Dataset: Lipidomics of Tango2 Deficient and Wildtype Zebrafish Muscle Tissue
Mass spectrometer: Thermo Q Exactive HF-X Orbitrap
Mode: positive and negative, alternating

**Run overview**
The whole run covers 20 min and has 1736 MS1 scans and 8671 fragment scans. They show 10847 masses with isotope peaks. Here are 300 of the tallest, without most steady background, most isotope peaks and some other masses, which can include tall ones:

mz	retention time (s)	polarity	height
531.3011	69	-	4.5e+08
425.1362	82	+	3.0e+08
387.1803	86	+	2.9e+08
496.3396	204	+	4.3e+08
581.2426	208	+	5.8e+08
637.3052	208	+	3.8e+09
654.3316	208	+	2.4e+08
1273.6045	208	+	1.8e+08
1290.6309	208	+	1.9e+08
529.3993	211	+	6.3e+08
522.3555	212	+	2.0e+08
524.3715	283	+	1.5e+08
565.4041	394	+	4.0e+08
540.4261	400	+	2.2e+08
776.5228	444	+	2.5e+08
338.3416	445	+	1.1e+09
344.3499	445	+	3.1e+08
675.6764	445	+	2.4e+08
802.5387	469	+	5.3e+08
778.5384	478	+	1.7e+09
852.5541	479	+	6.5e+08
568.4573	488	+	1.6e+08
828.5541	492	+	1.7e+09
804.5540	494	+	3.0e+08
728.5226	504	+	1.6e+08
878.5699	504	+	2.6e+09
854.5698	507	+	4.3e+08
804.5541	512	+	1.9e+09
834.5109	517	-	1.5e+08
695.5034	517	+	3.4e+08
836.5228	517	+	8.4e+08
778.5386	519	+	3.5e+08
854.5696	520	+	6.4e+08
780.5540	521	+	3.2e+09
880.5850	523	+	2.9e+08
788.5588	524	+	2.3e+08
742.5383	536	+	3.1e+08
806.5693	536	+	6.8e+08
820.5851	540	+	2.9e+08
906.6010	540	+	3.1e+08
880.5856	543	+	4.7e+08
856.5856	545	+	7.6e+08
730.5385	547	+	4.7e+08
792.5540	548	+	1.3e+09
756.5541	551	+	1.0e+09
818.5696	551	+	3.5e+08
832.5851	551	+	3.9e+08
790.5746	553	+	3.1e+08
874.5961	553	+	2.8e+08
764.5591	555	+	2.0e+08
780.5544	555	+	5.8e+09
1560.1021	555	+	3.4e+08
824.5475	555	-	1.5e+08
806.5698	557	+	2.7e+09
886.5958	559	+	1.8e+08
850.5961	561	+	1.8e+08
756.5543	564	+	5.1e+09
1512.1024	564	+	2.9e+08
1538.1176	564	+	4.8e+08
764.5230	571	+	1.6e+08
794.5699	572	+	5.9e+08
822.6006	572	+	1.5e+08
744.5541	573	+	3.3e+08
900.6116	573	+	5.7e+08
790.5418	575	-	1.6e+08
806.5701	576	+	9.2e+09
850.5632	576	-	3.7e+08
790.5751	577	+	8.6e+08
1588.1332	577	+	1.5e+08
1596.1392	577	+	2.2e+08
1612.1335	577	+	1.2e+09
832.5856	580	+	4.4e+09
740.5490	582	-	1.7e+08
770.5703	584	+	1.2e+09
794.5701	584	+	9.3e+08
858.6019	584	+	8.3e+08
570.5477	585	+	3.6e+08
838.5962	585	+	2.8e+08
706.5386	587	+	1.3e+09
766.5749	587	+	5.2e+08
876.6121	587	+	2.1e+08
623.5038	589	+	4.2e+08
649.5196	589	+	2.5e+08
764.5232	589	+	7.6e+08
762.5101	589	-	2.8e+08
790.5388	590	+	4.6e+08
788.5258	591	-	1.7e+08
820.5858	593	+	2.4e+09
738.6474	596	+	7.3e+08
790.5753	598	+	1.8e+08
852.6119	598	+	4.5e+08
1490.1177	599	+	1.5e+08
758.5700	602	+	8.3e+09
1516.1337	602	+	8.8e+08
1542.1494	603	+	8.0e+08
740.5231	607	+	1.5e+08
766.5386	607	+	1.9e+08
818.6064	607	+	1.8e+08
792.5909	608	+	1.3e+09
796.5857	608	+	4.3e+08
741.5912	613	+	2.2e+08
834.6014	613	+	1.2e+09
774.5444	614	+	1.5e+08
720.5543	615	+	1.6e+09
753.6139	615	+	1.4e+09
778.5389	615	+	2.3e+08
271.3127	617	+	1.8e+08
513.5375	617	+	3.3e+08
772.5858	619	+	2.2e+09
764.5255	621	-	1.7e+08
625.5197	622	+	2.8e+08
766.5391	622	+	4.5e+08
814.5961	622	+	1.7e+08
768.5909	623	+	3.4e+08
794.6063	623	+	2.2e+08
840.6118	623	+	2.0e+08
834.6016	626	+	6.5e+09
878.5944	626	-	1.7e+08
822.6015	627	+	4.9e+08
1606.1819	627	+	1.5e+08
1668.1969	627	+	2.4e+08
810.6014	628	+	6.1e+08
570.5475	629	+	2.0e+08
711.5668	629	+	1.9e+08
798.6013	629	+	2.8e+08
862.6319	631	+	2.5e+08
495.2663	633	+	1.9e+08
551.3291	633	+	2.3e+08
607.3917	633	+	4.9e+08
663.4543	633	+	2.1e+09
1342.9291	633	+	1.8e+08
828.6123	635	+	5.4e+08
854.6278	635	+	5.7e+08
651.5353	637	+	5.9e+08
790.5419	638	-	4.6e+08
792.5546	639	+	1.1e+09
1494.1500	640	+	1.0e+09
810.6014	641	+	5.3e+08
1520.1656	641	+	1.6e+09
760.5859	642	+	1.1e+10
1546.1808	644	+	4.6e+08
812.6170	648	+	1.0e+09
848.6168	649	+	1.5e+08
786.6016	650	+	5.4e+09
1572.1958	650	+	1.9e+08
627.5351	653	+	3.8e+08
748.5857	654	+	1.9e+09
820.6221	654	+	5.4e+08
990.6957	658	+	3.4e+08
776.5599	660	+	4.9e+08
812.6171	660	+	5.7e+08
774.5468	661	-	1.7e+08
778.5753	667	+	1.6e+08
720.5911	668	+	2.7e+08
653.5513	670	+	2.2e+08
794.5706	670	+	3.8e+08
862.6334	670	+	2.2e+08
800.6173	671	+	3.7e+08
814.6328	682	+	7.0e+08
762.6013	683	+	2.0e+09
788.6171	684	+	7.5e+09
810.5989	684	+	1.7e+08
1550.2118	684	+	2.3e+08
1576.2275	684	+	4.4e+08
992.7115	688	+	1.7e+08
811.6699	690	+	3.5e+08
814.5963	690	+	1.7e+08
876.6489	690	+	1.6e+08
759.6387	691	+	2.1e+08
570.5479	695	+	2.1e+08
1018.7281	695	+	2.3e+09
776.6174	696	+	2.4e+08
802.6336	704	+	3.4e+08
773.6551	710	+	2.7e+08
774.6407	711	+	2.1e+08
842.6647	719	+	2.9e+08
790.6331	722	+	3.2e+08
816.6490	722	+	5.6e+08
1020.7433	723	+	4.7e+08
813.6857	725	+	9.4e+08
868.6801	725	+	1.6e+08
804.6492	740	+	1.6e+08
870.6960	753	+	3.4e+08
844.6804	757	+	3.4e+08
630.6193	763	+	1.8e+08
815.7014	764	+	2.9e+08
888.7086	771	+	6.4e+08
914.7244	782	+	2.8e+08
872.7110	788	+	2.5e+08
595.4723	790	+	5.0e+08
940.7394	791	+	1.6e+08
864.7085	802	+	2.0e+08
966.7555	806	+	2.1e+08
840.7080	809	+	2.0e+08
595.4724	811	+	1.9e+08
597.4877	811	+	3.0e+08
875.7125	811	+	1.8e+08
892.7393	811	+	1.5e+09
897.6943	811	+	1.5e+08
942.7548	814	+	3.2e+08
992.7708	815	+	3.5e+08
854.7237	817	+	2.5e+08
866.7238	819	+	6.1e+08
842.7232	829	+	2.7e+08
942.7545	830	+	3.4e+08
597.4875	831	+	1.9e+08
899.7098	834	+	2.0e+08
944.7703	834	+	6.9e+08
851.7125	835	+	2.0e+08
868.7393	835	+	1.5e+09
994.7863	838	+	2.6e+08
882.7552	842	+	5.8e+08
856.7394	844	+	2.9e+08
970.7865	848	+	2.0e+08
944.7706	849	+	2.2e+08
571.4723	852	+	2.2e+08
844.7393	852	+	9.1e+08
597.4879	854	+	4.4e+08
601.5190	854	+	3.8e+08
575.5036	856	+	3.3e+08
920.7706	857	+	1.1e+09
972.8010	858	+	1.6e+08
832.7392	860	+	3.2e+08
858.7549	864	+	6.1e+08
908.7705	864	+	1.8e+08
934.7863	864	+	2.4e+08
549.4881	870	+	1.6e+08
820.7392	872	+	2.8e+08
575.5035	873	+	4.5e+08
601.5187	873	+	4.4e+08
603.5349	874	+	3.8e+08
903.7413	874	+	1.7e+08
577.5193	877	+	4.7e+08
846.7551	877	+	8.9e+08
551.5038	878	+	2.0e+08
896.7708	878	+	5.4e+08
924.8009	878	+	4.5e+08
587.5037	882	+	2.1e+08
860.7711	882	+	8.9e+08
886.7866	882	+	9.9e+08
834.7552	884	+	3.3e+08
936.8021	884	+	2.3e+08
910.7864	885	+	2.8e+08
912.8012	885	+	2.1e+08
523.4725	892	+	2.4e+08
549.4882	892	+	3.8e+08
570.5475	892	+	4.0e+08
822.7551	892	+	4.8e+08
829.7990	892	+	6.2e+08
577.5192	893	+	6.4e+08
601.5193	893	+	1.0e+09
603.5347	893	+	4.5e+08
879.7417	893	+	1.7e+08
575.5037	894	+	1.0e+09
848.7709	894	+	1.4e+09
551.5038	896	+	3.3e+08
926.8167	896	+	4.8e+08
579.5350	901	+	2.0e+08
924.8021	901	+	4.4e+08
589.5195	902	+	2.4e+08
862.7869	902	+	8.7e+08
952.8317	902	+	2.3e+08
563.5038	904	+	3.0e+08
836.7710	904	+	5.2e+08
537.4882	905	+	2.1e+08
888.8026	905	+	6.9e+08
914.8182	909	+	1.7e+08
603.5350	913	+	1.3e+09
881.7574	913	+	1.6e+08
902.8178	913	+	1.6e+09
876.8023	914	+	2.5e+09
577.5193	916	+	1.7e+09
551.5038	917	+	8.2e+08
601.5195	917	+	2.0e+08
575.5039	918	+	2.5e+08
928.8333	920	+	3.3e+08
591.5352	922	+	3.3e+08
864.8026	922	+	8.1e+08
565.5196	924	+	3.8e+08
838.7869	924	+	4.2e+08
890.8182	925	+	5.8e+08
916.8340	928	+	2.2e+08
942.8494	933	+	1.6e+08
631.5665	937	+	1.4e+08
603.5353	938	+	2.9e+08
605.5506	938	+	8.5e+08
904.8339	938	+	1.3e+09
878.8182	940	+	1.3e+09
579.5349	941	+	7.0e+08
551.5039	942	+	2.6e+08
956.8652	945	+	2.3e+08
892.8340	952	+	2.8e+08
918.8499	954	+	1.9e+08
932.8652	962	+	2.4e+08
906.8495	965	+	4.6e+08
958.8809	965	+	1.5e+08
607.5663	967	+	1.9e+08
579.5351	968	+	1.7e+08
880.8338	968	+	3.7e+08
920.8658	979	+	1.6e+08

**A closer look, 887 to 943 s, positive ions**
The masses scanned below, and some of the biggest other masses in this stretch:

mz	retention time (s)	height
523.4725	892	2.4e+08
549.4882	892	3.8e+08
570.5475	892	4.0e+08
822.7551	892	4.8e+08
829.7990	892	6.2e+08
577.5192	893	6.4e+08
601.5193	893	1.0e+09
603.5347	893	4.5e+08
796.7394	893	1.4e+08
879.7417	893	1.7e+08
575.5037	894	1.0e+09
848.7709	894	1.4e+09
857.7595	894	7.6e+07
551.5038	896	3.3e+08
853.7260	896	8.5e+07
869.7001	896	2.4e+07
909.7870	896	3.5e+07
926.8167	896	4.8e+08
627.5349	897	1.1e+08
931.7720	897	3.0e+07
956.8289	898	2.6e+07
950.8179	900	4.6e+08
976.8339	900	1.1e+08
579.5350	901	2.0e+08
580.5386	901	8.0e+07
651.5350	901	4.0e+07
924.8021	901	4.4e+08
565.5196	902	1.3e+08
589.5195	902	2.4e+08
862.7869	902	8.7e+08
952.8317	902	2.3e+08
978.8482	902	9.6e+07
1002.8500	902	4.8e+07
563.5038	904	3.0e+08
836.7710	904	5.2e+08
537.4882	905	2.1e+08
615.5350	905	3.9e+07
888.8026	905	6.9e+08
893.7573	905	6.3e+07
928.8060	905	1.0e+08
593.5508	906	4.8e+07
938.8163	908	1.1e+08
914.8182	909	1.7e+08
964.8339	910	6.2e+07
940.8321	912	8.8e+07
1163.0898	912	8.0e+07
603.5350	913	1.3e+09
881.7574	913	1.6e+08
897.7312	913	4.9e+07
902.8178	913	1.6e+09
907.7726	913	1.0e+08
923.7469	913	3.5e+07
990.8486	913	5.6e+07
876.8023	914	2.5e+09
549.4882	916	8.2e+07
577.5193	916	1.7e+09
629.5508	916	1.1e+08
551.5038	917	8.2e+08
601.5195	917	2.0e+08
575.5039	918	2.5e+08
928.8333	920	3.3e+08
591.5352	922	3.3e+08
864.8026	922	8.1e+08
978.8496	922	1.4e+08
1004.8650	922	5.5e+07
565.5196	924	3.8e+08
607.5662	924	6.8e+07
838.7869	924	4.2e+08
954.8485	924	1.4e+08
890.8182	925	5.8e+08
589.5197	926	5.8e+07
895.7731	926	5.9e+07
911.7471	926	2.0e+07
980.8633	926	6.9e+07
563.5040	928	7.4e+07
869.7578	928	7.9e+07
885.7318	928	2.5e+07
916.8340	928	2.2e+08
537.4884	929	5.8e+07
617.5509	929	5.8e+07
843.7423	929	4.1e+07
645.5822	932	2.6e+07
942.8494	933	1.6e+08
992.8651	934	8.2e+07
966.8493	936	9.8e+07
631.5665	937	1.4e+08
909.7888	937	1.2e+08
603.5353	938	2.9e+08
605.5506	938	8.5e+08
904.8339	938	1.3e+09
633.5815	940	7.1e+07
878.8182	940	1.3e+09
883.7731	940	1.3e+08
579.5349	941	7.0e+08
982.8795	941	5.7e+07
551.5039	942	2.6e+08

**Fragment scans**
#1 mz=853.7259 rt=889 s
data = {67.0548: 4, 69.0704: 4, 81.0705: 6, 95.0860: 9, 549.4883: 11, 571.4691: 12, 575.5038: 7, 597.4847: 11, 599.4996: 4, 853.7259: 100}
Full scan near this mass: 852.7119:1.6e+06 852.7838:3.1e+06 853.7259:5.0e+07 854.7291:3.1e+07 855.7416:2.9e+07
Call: Composition C53H98NaO6+; not identified further. Class: Glycerolipids.

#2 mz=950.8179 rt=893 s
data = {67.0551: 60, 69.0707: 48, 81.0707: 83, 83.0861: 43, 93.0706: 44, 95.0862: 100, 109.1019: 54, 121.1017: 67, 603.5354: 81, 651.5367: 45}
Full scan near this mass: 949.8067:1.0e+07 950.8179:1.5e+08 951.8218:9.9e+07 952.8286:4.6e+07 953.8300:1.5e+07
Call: Peaks explained: 603.5354 C39H71O4+, 95.0862 C7H11+, 81.0707 C6H9+. triacylglycerol; TG 58:7; C61H104O6; [M+NH4]+.

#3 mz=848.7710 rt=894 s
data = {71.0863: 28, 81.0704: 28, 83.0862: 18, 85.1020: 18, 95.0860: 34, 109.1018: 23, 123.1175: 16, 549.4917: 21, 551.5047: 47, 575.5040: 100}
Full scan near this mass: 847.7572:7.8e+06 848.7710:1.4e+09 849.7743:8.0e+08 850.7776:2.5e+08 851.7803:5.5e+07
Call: Elutes with scan 1, and together they fit one molecule, C53H98O6, as [M+Na]+ there and [M+NH4]+ here. Assigned ions: 575.5040 C37H67O4+, 551.5047 C35H67O4+. Lipid: TG 50:2 (C53H98O6, [M+NH4]+).

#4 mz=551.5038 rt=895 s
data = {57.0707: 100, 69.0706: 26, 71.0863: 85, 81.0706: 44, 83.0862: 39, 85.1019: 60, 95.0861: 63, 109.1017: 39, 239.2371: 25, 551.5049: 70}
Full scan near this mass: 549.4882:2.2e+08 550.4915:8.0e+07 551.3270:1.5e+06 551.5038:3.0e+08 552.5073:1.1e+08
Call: Comes out with scan 3, which has this ion among its fragments, so it may be a piece broken off in the ion source. Without that clue: Fragments: 95.0861 C7H11+, 85.1019 C6H13+, 71.0863 C5H11+, 57.0707 C4H9+. Composition C35H67O4+; not identified further.

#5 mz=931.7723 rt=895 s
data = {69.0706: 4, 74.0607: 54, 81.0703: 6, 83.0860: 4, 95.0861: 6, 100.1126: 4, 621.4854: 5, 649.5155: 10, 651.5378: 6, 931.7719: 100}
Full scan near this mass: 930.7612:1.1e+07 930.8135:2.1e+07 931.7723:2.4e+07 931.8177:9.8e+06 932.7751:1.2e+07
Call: Tentative composition C59H104NaO6+. This ion alone may not settle the call.

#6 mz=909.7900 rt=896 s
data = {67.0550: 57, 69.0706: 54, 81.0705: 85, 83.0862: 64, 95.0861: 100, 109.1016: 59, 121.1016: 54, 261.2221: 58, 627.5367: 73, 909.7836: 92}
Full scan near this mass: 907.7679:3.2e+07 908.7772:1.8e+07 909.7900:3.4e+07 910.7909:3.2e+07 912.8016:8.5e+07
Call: Elutes with scan 5, and the two masses fit one molecule, C59H104O6, as [M+Na]+ there and [M+H]+ here. Without that clue: By mass alone: 109.1016 C8H13+, 95.0861 C7H11+, 83.0862 C6H11+, 81.0705 C6H9+, 67.0550 C5H7+. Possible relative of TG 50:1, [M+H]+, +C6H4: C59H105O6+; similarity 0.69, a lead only.

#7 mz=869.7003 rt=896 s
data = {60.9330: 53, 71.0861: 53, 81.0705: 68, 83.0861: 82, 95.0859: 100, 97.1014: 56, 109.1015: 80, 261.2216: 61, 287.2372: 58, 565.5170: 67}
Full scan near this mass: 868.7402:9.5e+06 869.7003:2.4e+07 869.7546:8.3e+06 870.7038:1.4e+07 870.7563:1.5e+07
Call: Elutes with scan 3, and the two masses fit one molecule, C53H98O6, as [M+NH4]+ there and [M+K]+ here. The ion is then C53H98KO6+.

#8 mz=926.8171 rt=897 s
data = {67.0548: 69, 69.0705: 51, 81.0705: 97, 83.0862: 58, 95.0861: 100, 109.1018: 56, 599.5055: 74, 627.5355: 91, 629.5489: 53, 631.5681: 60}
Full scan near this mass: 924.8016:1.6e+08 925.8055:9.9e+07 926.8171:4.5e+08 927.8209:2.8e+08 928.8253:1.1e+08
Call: Elutes with scan 5, and the two masses fit one molecule, C59H104O6, as [M+Na]+ there and [M+NH4]+ here. Fragment formulas: 627.5355 C41H71O4+, 599.5055 C39H67O4+, 95.0861 C7H11+, 81.0705 C6H9+. [M+NH4]+ of TG 56:5, C59H104O6 (rule-based lipid annotation). Only the total of carbons and double bonds is known.

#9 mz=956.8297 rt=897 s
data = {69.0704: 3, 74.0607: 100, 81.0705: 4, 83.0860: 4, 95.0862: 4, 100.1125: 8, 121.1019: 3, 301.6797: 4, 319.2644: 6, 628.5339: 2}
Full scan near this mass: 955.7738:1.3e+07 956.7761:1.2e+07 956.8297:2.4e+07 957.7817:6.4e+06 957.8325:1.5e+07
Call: By mass alone: 100.1125 C6H14N+, 74.0607 C3H8NO+.

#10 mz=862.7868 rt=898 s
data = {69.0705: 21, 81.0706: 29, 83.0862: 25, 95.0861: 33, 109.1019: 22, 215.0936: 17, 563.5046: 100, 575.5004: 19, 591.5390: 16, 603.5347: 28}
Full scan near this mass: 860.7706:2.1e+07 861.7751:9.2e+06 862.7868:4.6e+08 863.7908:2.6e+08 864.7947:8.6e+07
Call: triacylglycerol; TG 51:2; C54H100O6; [M+NH4]+. Only the total of carbons and double bonds is known.

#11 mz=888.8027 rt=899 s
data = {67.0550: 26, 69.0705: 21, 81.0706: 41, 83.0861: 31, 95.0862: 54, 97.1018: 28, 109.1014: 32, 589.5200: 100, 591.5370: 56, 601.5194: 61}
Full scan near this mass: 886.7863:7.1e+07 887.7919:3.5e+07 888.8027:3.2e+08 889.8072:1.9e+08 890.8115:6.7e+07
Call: Fragment formulas: 601.5194 C39H69O4+, 591.5370 C38H71O4+, 589.5200 C38H69O4+. triacylglycerol; TG 53:3; C56H102O6; [M+NH4]+.

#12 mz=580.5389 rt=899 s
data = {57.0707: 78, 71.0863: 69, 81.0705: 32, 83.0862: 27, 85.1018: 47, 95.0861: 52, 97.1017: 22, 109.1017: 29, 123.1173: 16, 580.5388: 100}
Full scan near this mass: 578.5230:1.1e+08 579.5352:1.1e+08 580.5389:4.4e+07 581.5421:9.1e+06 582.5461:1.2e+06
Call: Tentative composition C37H71O4+.

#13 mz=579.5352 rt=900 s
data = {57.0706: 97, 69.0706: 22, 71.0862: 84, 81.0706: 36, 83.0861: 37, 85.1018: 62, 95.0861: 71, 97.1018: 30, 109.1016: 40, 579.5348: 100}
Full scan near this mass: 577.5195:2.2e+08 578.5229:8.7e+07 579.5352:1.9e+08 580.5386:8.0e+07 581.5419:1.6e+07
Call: Assigned ions: 95.0861 C7H11+, 85.1018 C6H13+, 71.0862 C5H11+, 57.0706 C4H9+. Composition C37H71O4+; not identified further. Class: Glycerolipids.

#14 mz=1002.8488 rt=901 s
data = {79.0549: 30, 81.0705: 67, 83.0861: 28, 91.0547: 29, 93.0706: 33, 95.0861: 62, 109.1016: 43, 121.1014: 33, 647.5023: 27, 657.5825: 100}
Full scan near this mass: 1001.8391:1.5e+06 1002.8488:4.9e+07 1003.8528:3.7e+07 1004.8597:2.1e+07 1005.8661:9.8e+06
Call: Fragment formulas: 657.5825 C43H77O4+, 95.0861 C7H11+, 81.0705 C6H9+. C65H112NO6+; most likely C65H108O6 as [M+NH4]+. No structure assigned.

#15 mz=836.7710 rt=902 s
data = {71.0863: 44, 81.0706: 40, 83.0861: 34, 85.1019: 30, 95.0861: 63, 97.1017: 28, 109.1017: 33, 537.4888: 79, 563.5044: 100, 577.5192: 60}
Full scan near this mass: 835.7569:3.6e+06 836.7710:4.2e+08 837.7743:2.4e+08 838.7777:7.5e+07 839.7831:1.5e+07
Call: Fragments: 563.5044 C36H67O4+, 537.4888 C34H65O4+, 95.0861 C7H11+. Lipid: TG 49:1 (C52H98O6, [M+NH4]+). Only the total of carbons and double bonds is known.

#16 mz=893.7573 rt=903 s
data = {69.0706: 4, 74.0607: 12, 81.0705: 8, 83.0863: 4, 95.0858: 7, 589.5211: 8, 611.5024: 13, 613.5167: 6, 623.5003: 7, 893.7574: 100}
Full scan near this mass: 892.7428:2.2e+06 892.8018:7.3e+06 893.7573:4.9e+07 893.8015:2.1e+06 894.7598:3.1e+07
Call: Appears at about the same time as scan 11, and the two masses fit one molecule, C56H102O6, as [M+NH4]+ there and [M+Na]+ here. That would make the ion C56H102NaO6+.

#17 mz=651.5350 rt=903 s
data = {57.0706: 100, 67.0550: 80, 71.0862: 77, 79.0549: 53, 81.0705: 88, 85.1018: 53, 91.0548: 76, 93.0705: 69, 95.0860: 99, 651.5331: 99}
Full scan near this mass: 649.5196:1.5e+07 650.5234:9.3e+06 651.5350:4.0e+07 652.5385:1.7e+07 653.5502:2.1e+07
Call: By mass alone: 95.0860 C7H11+, 81.0705 C6H9+, 71.0862 C5H11+, 67.0550 C5H7+, 57.0706 C4H9+.

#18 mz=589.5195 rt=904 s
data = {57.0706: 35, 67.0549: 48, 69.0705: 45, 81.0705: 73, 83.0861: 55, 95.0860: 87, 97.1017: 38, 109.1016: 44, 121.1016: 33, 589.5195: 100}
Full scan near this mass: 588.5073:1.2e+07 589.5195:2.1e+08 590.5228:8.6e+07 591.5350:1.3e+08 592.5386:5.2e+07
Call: Comes out with scan 11, which has this ion among its fragments, so it may be a piece formed before the scan. Without that clue: Fragment formulas: 95.0860 C7H11+, 83.0861 C6H11+, 81.0705 C6H9+, 67.0549 C5H7+. Composition C38H69O4+; not identified further.

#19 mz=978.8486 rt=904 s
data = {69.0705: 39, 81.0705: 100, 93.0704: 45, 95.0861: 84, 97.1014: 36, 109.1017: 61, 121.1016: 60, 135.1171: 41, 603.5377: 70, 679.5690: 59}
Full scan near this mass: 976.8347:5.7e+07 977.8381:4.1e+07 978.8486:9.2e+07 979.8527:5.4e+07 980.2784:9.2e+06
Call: Peaks explained: 95.0861 C7H11+, 81.0705 C6H9+. Composition C63H112NO6+; not identified further.

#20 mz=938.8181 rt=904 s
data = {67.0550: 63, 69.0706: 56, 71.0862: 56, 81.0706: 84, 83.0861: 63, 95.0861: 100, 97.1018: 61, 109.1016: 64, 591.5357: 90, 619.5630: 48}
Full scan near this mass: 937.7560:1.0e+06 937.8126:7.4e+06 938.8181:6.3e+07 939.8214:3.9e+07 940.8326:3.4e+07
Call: Fragments: 591.5357 C38H71O4+, 95.0861 C7H11+, 81.0706 C6H9+. C60H108NO6+; most likely C60H104O6 as [M+NH4]+. No structure assigned. Class: Glycerolipids.

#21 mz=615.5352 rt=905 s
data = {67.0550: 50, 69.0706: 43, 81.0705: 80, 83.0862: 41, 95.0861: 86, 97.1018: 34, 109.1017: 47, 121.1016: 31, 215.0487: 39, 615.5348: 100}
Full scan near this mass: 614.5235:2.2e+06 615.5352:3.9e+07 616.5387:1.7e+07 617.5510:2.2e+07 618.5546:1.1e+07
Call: Peaks explained: 95.0861 C7H11+, 81.0705 C6H9+, 67.0550 C5H7+. Tentative composition C40H71O4+.

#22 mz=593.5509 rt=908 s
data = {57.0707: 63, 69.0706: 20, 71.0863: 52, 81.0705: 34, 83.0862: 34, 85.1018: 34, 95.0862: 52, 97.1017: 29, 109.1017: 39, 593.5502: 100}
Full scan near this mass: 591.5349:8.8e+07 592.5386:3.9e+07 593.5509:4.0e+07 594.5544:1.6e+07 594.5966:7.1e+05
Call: Assigned product ions: 109.1017 C8H13+, 95.0862 C7H11+, 71.0863 C5H11+, 57.0707 C4H9+. Tentative composition C38H73O4+.

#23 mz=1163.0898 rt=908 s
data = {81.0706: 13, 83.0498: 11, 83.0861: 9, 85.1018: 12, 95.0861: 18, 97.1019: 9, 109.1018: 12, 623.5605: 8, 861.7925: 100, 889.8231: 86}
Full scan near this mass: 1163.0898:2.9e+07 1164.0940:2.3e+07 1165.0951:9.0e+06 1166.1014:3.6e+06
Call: Fragments: 889.8231 C57H109O6+, 861.7925 C55H105O6+, 95.0861 C7H11+, 81.0706 C6H9+. C73H144NO8+; most likely C73H140O8 as [M+NH4]+. No structure assigned.

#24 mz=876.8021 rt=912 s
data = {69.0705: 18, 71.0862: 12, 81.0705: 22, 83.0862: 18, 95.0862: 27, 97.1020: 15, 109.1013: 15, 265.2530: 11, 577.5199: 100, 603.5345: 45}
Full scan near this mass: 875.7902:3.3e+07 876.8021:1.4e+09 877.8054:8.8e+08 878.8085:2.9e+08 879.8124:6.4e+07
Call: Fragments: 603.5345 C39H71O4+, 577.5199 C37H69O4+, 95.0862 C7H11+. Lipid: TG 52:2 (C55H102O6, [M+NH4]+). Only the total of carbons and double bonds is known.

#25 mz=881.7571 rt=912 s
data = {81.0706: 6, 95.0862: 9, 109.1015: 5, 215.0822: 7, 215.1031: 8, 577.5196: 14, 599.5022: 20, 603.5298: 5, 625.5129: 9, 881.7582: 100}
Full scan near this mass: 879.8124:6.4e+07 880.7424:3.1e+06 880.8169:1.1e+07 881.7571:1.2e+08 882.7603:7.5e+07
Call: Elutes with scan 24, and together they fit one molecule, C55H102O6, as [M+NH4]+ there and [M+Na]+ here. So this ion is probably C55H102NaO6+.

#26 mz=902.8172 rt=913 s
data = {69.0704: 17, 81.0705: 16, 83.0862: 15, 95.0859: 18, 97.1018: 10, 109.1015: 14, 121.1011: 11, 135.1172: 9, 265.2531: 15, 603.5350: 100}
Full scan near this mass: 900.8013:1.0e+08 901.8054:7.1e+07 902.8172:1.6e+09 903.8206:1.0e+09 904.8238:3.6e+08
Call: Fragments: 603.5350 C39H71O4+, 95.0859 C7H11+. [M+NH4]+ of TG 54:3, C57H104O6 (rule-based lipid annotation). Sum composition; the individual chains are not resolved.

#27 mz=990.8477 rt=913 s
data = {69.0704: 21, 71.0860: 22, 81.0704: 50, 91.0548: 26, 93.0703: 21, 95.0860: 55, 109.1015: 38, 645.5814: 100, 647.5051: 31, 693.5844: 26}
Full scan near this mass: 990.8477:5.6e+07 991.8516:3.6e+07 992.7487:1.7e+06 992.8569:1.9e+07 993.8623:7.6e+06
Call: Peaks explained: 693.5844 C46H77O4+, 647.5051 C43H67O4+, 645.5814 C42H77O4+, 109.1015 C8H13+, 95.0860 C7H11+, 81.0704 C6H9+. triacylglycerol; TG 61:8; C64H108O6; [M+NH4]+. Sum composition; the individual chains are not resolved.

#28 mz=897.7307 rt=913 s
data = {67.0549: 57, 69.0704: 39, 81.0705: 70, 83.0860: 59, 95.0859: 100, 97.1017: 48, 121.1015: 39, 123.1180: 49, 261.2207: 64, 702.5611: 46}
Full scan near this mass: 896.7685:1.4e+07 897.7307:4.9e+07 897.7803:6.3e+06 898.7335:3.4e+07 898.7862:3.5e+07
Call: Elutes with scan 24, and together they fit one molecule, C55H102O6, as [M+NH4]+ there and [M+K]+ here. The ion is then C55H102KO6+.

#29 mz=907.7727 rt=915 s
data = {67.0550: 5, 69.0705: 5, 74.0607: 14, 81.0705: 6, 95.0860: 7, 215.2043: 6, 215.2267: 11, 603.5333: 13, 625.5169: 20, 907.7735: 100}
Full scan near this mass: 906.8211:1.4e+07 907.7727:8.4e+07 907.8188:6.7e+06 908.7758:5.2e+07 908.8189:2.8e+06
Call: Elutes with scan 26, and together they fit one molecule, C57H104O6, as [M+NH4]+ there and [M+Na]+ here. So this ion is probably C57H104NaO6+.

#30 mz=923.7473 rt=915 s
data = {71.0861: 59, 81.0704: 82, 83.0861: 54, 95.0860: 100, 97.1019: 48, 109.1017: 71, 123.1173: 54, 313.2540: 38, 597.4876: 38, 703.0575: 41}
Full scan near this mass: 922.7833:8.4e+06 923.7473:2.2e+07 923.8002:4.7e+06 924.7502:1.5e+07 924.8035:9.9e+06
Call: Comes out with scan 26, and the two masses fit one molecule, C57H104O6, as [M+NH4]+ there and [M+K]+ here. So this ion is probably C57H104KO6+.

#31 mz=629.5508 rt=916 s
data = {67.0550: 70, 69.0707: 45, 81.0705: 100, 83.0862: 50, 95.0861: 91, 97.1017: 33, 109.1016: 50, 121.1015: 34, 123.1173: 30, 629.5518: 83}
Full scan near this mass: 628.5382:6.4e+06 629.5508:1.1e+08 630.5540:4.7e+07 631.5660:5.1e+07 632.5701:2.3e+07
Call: Assigned product ions: 109.1016 C8H13+, 95.0861 C7H11+, 83.0862 C6H11+, 81.0705 C6H9+, 69.0707 C5H9+, 67.0550 C5H7+. Tentative composition C41H73O4+.

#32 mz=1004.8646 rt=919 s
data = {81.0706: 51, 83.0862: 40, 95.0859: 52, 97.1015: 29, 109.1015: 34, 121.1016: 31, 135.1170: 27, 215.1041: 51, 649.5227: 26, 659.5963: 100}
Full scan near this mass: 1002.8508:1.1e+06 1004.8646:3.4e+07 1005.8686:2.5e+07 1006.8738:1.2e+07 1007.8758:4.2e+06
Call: Assigned ions: 121.1016 C9H13+, 109.1015 C8H13+, 97.1015 C7H13+, 95.0859 C7H11+, 83.0862 C6H11+, 81.0706 C6H9+. [M+NH4]+ of TG 62:8, C65H110O6 (rule-based lipid annotation).

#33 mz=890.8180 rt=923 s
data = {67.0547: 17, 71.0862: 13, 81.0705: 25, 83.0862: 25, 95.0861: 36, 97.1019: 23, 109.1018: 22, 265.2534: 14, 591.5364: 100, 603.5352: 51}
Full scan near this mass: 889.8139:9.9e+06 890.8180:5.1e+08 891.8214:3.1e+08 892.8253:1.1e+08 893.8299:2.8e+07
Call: Fragments: 603.5352 C39H71O4+, 591.5364 C38H71O4+. [M+NH4]+ of TG 53:2, C56H104O6 (rule-based lipid annotation). Sum composition; the individual chains are not resolved.

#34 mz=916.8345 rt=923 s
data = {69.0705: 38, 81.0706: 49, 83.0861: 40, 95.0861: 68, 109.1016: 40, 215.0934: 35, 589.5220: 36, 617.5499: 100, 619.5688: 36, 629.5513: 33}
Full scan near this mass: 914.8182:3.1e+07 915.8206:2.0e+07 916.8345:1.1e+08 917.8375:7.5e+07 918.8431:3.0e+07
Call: Fragments: 109.1016 C8H13+, 95.0861 C7H11+, 83.0861 C6H11+, 81.0706 C6H9+. Composition C58H110NO6+; not identified further.

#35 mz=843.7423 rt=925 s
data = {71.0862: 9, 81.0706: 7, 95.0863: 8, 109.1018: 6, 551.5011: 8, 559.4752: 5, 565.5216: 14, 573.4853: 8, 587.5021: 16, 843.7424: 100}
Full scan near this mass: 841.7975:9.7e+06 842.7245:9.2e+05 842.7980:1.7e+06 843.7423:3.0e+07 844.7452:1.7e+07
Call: Fragments: 587.5021 C36H68NaO4+, 573.4853 C35H66NaO4+, 565.5216 C36H69O4+, 551.5011 C33H68NaO4+, 95.0863 C7H11+, 71.0862 C5H11+. Tentative composition C52H100NaO6+.

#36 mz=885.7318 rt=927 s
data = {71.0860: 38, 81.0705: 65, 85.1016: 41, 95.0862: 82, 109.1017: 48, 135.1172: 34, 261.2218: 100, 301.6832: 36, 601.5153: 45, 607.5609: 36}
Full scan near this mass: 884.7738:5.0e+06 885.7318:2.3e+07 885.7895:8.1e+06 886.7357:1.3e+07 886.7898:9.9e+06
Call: Tentative composition C54H102KO6+.

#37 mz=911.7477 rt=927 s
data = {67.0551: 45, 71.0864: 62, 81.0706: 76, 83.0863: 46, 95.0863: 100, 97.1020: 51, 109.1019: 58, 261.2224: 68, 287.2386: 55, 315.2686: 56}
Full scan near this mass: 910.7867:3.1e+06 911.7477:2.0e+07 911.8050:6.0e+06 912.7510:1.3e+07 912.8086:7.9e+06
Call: Appears at about the same time as scan 33, and together they fit one molecule, C56H104O6, as [M+NH4]+ there and [M+K]+ here. So this ion is probably C56H104KO6+.

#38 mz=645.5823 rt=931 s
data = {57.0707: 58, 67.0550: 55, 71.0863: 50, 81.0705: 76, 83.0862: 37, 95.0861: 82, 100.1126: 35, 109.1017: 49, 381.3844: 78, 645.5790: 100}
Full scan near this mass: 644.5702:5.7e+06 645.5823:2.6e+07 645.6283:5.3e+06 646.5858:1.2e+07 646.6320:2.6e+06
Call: By mass alone: 95.0861 C7H11+, 81.0705 C6H9+, 71.0863 C5H11+, 67.0550 C5H7+, 57.0707 C4H9+.

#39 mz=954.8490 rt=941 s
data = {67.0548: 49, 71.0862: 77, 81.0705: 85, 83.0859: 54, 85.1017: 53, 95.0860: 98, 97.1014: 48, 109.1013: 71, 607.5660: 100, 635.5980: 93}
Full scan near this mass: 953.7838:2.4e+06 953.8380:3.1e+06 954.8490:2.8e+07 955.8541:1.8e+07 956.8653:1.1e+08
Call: Fragment formulas: 635.5980 C41H79O4+, 607.5660 C39H75O4+, 95.0860 C7H11+, 81.0705 C6H9+. Tentative composition C61H112NO6+.

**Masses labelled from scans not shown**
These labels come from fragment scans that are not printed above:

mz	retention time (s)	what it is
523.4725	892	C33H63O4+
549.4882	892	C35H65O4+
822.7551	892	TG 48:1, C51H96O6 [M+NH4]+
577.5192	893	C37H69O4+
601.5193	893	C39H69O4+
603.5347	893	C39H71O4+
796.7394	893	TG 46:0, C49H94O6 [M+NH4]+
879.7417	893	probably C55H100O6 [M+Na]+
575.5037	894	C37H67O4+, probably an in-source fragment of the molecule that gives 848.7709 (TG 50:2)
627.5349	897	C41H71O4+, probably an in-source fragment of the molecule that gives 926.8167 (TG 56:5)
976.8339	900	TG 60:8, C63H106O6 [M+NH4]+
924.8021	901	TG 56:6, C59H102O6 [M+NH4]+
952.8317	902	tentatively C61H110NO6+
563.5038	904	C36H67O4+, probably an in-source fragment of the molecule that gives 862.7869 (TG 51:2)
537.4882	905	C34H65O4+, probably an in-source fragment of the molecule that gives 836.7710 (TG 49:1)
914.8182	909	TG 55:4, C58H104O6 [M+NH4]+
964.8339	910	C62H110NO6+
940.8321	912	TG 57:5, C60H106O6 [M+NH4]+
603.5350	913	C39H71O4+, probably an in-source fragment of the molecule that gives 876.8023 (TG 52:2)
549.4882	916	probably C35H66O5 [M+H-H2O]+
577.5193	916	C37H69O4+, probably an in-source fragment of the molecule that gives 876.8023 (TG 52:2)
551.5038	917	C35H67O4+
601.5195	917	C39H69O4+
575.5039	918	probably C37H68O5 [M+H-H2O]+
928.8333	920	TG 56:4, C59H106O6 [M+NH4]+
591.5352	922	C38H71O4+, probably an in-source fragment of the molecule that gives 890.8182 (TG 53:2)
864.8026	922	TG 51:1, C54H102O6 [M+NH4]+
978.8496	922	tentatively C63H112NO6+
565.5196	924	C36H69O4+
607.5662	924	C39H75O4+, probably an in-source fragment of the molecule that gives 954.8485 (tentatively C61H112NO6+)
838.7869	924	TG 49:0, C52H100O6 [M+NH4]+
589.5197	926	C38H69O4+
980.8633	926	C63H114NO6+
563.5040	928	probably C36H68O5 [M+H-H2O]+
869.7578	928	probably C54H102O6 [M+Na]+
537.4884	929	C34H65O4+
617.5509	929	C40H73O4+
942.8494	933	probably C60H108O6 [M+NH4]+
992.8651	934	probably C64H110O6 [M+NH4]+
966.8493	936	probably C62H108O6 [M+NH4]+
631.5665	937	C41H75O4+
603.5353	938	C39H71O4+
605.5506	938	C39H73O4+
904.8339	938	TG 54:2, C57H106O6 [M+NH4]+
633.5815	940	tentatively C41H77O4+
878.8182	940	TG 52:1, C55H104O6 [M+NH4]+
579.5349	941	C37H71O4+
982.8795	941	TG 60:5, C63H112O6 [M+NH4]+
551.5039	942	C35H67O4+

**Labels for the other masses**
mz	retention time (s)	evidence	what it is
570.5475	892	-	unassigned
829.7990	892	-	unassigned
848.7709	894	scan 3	TG 50:2, C53H98O6 [M+NH4]+
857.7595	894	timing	probably [M+H]+ of the molecule that gives 879.7417 (C55H100O6)
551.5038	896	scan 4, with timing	C35H67O4+, probably an in-source fragment of the molecule that gives 848.7709 (TG 50:2)
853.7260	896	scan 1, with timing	probably [M+Na]+ of the molecule that gives 848.7709 (TG 50:2)
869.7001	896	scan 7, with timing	probably [M+K]+ of the molecule that gives 848.7709 (TG 50:2)
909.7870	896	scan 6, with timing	probably [M+H]+ of the molecule that gives 926.8167 (TG 56:5)
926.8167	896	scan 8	TG 56:5, C59H104O6 [M+NH4]+
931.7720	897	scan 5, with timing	probably [M+Na]+ of the molecule that gives 926.8167 (TG 56:5)
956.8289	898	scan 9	unassigned
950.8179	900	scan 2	TG 58:7, C61H104O6 [M+NH4]+
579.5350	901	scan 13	C37H71O4+
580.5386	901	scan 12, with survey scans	probably an isotope peak of 579.5350
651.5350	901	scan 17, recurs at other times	unassigned (perhaps background, or a peak's tail)
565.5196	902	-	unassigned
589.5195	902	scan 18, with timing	C38H69O4+, probably an in-source fragment of the molecule that gives 888.8026 (TG 53:3)
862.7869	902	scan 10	TG 51:2, C54H100O6 [M+NH4]+
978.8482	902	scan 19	C63H112NO6+
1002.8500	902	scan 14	probably C65H108O6 [M+NH4]+
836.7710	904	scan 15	TG 49:1, C52H98O6 [M+NH4]+
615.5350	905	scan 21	tentatively C40H71O4+
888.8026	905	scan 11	TG 53:3, C56H102O6 [M+NH4]+
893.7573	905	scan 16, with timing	probably [M+Na]+ of the molecule that gives 888.8026 (TG 53:3)
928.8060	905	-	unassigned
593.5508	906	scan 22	tentatively C38H73O4+
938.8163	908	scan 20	probably C60H104O6 [M+NH4]+
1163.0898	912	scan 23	probably C73H140O8 [M+NH4]+
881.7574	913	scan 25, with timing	probably [M+Na]+ of the molecule that gives 876.8023 (TG 52:2)
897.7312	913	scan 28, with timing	probably [M+K]+ of the molecule that gives 876.8023 (TG 52:2)
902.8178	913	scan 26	TG 54:3, C57H104O6 [M+NH4]+
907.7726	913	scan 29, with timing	probably [M+Na]+ of the molecule that gives 902.8178 (TG 54:3)
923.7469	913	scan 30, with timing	probably [M+K]+ of the molecule that gives 902.8178 (TG 54:3)
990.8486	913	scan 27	TG 61:8, C64H108O6 [M+NH4]+
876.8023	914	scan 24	TG 52:2, C55H102O6 [M+NH4]+
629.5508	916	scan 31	tentatively C41H73O4+
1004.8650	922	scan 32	TG 62:8, C65H110O6 [M+NH4]+
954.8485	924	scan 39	tentatively C61H112NO6+
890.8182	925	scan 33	TG 53:2, C56H104O6 [M+NH4]+
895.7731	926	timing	probably [M+Na]+ of the molecule that gives 890.8182 (TG 53:2)
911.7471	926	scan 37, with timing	probably [M+K]+ of the molecule that gives 890.8182 (TG 53:2)
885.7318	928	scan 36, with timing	probably [M+K]+ of the molecule that gives 869.7578 (C54H102O6)
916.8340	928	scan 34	C58H110NO6+
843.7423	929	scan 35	tentatively C52H100NaO6+
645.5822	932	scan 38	unassigned
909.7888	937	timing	probably [M+Na]+ of the molecule that gives 904.8339 (TG 54:2)
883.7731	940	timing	probably [M+Na]+ of the molecule that gives 878.8182 (TG 52:1)

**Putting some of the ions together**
- At 893 s, 2 masses probably come from one molecule, C55H100O6: 879.7417 [M+Na]+ and 857.7595 [M+H]+.
- At 894 s, 5 masses probably come from one molecule, TG 50:2 (C53H98O6): 848.7709 [M+NH4]+, 853.7260 [M+Na]+, 869.7001 [M+K]+, 551.5038 fragment and 575.5037 fragment.
- At 896 s, 4 masses probably come from one molecule, TG 56:5 (C59H104O6): 926.8167 [M+NH4]+, 909.7870 [M+H]+, 931.7720 [M+Na]+ and 627.5349 fragment.
- At 902 s, 2 masses probably come from one molecule, TG 51:2 (C54H100O6): 862.7869 [M+NH4]+ and 563.5038 fragment.
- At 904 s, 2 masses probably come from one molecule, TG 49:1 (C52H98O6): 836.7710 [M+NH4]+ and 537.4882 fragment.
- At 905 s, 3 masses probably come from one molecule, TG 53:3 (C56H102O6): 888.8026 [M+NH4]+, 893.7573 [M+Na]+ and 589.5195 fragment.
- At 913 s, 3 masses probably come from one molecule, TG 54:3 (C57H104O6): 902.8178 [M+NH4]+, 907.7726 [M+Na]+ and 923.7469 [M+K]+.
- At 914 s, 5 masses probably come from one molecule, TG 52:2 (C55H102O6): 876.8023 [M+NH4]+, 881.7574 [M+Na]+, 897.7312 [M+K]+, 577.5193 fragment and 603.5350 fragment.
- At 925 s, 4 masses probably come from one molecule, TG 53:2 (C56H104O6): 890.8182 [M+NH4]+, 895.7731 [M+Na]+, 911.7471 [M+K]+ and 591.5352 fragment.
- At 928 s, 2 masses probably come from one molecule, C54H102O6: 869.7578 [M+Na]+ and 885.7318 [M+K]+.
- At 938 s, 2 masses probably come from one molecule, TG 54:2 (C57H106O6): 904.8339 [M+NH4]+ and 909.7888 [M+Na]+.
- At 940 s, 2 masses probably come from one molecule, TG 52:1 (C55H104O6): 878.8182 [M+NH4]+ and 883.7731 [M+Na]+.